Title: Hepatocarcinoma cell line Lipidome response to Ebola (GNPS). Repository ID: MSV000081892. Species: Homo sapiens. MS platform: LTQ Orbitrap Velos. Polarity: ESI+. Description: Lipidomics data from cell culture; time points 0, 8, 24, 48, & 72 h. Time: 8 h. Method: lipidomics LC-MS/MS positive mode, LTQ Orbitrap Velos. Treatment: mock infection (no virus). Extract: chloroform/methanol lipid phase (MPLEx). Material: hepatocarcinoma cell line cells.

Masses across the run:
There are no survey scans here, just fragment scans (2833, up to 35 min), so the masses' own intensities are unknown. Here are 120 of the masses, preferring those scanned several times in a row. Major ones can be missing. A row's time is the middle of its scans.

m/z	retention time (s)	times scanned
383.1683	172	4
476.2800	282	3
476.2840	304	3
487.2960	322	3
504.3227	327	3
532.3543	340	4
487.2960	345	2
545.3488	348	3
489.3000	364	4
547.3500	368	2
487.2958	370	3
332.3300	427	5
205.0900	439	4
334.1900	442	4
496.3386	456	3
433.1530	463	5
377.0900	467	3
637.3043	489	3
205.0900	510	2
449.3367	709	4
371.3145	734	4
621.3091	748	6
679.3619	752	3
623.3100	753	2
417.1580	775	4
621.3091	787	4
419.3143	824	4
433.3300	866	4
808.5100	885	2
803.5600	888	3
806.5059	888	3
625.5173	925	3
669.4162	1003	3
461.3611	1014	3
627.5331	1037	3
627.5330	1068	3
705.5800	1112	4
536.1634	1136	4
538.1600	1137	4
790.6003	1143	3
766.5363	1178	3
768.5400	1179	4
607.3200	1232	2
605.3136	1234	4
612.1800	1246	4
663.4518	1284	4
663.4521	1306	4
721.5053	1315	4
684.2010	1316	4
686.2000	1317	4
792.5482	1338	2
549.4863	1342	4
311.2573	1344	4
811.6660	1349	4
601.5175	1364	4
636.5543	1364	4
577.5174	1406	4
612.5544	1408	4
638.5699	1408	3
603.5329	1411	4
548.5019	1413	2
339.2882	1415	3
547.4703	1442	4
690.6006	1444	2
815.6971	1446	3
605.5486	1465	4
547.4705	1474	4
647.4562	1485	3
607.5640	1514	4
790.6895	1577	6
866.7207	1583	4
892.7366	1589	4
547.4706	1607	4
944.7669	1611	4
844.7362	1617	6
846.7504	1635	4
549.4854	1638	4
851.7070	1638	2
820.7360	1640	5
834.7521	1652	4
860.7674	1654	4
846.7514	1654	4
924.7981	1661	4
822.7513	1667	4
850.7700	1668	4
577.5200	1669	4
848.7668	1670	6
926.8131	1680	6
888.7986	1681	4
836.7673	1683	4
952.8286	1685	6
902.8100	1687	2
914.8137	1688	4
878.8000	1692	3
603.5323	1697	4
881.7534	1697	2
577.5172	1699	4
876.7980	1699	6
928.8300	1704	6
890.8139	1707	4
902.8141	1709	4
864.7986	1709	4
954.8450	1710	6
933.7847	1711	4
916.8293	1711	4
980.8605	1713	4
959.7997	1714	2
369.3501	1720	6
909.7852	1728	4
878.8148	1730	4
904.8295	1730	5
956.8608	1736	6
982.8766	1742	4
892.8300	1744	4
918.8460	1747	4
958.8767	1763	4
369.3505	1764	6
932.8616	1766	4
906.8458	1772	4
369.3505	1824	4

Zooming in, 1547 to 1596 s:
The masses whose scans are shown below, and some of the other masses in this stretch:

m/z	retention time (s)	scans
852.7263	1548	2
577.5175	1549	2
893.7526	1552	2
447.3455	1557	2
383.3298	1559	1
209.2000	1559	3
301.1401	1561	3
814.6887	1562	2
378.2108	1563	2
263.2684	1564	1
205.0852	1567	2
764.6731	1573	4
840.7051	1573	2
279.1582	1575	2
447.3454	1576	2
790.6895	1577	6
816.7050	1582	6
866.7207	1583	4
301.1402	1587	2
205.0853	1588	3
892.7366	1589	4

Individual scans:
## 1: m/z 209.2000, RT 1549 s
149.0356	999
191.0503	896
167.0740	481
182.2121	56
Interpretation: Ion formula probably C13H25N2+. A better scan would help confirm this. Some main peaks are unassigned, so the spectrum may be mixed.

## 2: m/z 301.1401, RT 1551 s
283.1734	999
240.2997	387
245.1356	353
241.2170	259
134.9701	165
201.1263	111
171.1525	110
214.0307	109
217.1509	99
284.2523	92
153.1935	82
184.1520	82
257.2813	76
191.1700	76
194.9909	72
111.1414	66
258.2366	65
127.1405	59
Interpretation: Ion formula probably C16H22NaO4+. A better scan would help confirm this.

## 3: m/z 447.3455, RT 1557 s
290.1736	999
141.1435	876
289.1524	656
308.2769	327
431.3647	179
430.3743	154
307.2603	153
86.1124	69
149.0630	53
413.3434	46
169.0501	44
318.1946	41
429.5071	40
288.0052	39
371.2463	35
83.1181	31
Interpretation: Ion formula probably C28H47O4+. Some main peaks are unassigned, so the spectrum may be mixed.

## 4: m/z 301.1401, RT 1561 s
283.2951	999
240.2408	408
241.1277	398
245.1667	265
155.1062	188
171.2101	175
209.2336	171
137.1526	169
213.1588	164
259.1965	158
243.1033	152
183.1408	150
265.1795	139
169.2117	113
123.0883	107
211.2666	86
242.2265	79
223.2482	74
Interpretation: Ion formula probably C16H22NaO4+. This ion alone may not settle the call.

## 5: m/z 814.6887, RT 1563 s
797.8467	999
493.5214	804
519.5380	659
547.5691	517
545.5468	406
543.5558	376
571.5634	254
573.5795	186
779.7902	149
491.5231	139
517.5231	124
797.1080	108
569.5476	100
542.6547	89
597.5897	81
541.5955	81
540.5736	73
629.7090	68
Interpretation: Ion formula probably C51H92NO6+.

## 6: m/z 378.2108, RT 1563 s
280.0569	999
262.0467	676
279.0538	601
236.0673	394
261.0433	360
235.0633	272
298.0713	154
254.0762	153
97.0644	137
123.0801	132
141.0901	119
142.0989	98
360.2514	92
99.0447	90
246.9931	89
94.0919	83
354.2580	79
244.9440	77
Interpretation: Ion formula probably C17H32NO8+. This spectrum alone may not be enough to confirm it.

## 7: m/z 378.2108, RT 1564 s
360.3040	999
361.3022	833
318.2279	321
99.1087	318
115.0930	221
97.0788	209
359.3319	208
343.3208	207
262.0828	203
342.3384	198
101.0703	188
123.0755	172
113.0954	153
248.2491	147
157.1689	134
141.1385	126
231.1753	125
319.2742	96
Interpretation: Fragments with one fitting formula: 141.1385 C8H17N2+, 101.0703 C4H9N2O+.

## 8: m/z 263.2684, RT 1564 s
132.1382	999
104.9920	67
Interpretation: Ion formula probably C14H35N2O2+.
Assigned peaks: 132.1382 C7H18NO+ (loss of C7H17NO)

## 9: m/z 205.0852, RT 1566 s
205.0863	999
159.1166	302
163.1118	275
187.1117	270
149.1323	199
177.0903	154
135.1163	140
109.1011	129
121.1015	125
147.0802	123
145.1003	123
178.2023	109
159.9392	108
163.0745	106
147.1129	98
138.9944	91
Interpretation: Ion formula probably C12H13O3+. A better scan would help confirm this.

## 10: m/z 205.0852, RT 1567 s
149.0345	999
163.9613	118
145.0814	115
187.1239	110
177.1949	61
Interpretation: Ion formula probably C12H13O3+. A better scan would help confirm this. Some main peaks are unassigned, so the spectrum may be mixed.

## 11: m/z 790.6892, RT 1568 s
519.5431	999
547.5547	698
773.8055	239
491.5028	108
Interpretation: Ion formula probably C49H92NO6+. A better scan would help confirm this.

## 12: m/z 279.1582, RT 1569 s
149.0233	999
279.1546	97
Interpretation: C16H23O4+; most likely C16H22O4 as [M+H]+. No structure assigned. Likely class: Benzene and substituted derivatives.
Assigned peaks: 149.0233 C8H5O3+ (loss of C8H18O)
Ranked candidates for C16H22O4 [M+H]+: 27% Diisobutyl phthalate, CC(C)COC(=O)c1ccccc1C(=O)OCC(C)C | 8% Dibutyl phthalate, CCCCOC(=O)c1ccccc1C(=O)OCCCC | 7% Octyl hydrogen phthalate, CCCCCCCCOC(=O)c1ccccc1C(=O)O | 58% other

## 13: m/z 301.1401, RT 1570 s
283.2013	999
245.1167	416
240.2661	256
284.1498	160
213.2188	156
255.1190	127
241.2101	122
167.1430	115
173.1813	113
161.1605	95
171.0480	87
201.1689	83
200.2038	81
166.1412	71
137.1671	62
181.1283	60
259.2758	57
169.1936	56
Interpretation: Composition C16H22NaO4+; not identified further. This ion alone may not settle the call.

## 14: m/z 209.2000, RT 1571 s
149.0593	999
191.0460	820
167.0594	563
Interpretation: Reads as siloxane background ion. A better scan would help confirm this.

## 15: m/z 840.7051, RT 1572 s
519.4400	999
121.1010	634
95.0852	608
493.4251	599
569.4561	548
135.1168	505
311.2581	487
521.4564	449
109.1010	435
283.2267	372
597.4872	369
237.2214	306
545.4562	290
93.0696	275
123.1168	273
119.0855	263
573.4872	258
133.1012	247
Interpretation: Level 3: TG 50:6 | C53H90O6 | [M+NH4]+.
Assigned peaks: 597.4872 C39H65O4+ | 573.4872 C37H65O4+ | 569.4561 C37H61O4+ | 545.4562 C35H61O4+ | 521.4564 C33H61O4+ | 519.4400 C33H59O4+ | 493.4251 C31H57O4+ | 311.2581 C19H35O3+ | 283.2267 C17H31O3+ | 237.2214 C16H29O+ | 135.1168 C10H15+ | 133.1012 C10H13+ | 123.1168 C9H15+ | 121.1010 C9H13+ | 119.0855 C9H11+ | 109.1010 C8H13+ | 95.0852 C7H11+ | 93.0696 C7H9+

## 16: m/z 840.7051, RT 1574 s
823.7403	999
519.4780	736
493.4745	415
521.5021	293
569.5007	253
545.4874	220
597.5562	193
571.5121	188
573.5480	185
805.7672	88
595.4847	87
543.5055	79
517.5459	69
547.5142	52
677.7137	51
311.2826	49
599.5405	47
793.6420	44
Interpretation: Ion formula probably C53H94NO6+.

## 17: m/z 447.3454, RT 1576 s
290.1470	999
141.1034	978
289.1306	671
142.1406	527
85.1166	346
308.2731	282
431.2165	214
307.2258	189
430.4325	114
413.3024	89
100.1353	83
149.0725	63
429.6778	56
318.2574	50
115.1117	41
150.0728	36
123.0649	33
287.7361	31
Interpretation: Ion formula probably C28H47O4+. Some main peaks are unassigned, so the spectrum may be mixed.

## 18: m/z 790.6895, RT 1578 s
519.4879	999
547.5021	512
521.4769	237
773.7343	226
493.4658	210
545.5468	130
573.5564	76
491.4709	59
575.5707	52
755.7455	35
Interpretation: Composition C49H92NO6+; not identified further. A better scan would help confirm this.

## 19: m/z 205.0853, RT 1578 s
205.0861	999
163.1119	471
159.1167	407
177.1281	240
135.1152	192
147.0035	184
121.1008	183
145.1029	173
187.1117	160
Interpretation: Ion formula probably C12H13O3+. A better scan would help confirm this.

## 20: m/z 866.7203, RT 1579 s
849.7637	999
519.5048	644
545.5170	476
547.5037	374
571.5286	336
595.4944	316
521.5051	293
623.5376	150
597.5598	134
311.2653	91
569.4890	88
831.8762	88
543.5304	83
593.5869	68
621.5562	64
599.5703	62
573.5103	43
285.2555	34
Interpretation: Ion formula probably C55H96NO6+.

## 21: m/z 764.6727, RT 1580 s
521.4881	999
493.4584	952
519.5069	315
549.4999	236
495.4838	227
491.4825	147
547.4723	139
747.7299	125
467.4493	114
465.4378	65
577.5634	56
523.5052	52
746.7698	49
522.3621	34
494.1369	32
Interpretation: Ion formula probably C47H90NO6+.

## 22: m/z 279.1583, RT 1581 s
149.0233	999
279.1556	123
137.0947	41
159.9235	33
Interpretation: C16H23O4+; most likely C16H22O4 as [M+H]+. No structure assigned. Likely class: Benzene and substituted derivatives.
Assigned peaks: 279.1556 C16H23O4+ (precursor) | 149.0233 C8H5O3+ (loss of C8H18O)

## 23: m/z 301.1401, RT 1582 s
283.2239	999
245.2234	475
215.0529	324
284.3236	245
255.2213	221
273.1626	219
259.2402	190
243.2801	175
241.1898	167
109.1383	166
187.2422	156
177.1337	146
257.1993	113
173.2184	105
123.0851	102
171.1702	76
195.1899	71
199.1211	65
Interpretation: Ion formula probably C16H22NaO4+. A better scan would help confirm this.

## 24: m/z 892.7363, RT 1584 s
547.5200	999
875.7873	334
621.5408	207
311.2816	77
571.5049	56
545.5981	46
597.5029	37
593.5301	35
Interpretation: Composition C57H98NO6+; not identified further. A better scan would help confirm this.

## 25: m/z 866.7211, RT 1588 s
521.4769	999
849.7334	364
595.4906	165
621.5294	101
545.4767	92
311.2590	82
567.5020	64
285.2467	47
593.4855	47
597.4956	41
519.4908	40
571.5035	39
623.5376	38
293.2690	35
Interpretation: Ion formula probably C55H96NO6+.

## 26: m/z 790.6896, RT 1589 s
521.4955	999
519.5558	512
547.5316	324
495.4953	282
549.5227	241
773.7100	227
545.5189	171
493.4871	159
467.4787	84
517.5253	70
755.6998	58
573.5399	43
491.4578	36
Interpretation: Composition C49H92NO6+; not identified further. A better scan would help confirm this.

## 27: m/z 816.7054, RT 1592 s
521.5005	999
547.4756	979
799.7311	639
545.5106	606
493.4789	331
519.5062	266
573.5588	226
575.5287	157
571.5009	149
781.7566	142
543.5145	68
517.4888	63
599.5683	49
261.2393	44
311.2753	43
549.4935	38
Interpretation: Ion formula probably C51H94NO6+.

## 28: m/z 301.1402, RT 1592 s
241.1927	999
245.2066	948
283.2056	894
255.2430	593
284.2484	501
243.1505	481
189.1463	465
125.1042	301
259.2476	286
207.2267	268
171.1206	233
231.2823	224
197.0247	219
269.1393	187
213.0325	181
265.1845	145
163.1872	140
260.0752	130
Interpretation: Ion formula probably C16H22NaO4+.

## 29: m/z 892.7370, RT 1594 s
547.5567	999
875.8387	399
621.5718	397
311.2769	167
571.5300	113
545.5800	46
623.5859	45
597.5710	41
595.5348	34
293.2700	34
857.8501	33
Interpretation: Ion formula probably C57H98NO6+.

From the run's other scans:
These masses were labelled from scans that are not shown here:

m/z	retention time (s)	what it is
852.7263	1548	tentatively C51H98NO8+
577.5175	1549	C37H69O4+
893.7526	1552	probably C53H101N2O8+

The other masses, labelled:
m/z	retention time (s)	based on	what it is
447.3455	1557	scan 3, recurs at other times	tentatively C28H47O4+ (the spectrum may be mixed) (perhaps background, or a peak's tail)
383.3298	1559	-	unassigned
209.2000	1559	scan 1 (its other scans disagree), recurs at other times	tentatively C13H25N2+ (the spectrum may be mixed) (perhaps background, or a peak's tail)
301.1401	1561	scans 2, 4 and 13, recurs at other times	tentatively C16H22NaO4+ (perhaps background, or a peak's tail)
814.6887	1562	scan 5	tentatively C51H92NO6+
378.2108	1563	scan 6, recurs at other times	tentatively C17H32NO8+ (perhaps background, or a peak's tail)
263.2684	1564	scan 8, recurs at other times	tentatively C14H35N2O2+ (perhaps background, or a peak's tail)
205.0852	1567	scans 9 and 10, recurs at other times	tentatively C12H13O3+ (perhaps background, or a peak's tail)
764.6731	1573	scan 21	tentatively C47H90NO6+
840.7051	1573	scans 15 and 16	TG 50:6, C53H90O6 [M+NH4]+
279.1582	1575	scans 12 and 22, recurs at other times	probably C16H22O4 [M+H]+ (perhaps background, or a peak's tail)
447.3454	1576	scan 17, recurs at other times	tentatively C28H47O4+ (the spectrum may be mixed) (perhaps background, or a peak's tail)
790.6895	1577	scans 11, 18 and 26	tentatively C49H92NO6+
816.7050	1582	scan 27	tentatively C51H94NO6+
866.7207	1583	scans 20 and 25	tentatively C55H96NO6+
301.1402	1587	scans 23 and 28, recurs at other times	tentatively C16H22NaO4+ (perhaps background, or a peak's tail)
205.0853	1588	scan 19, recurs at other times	tentatively C12H13O3+ (perhaps background, or a peak's tail)
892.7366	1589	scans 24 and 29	probably C57H98NO6+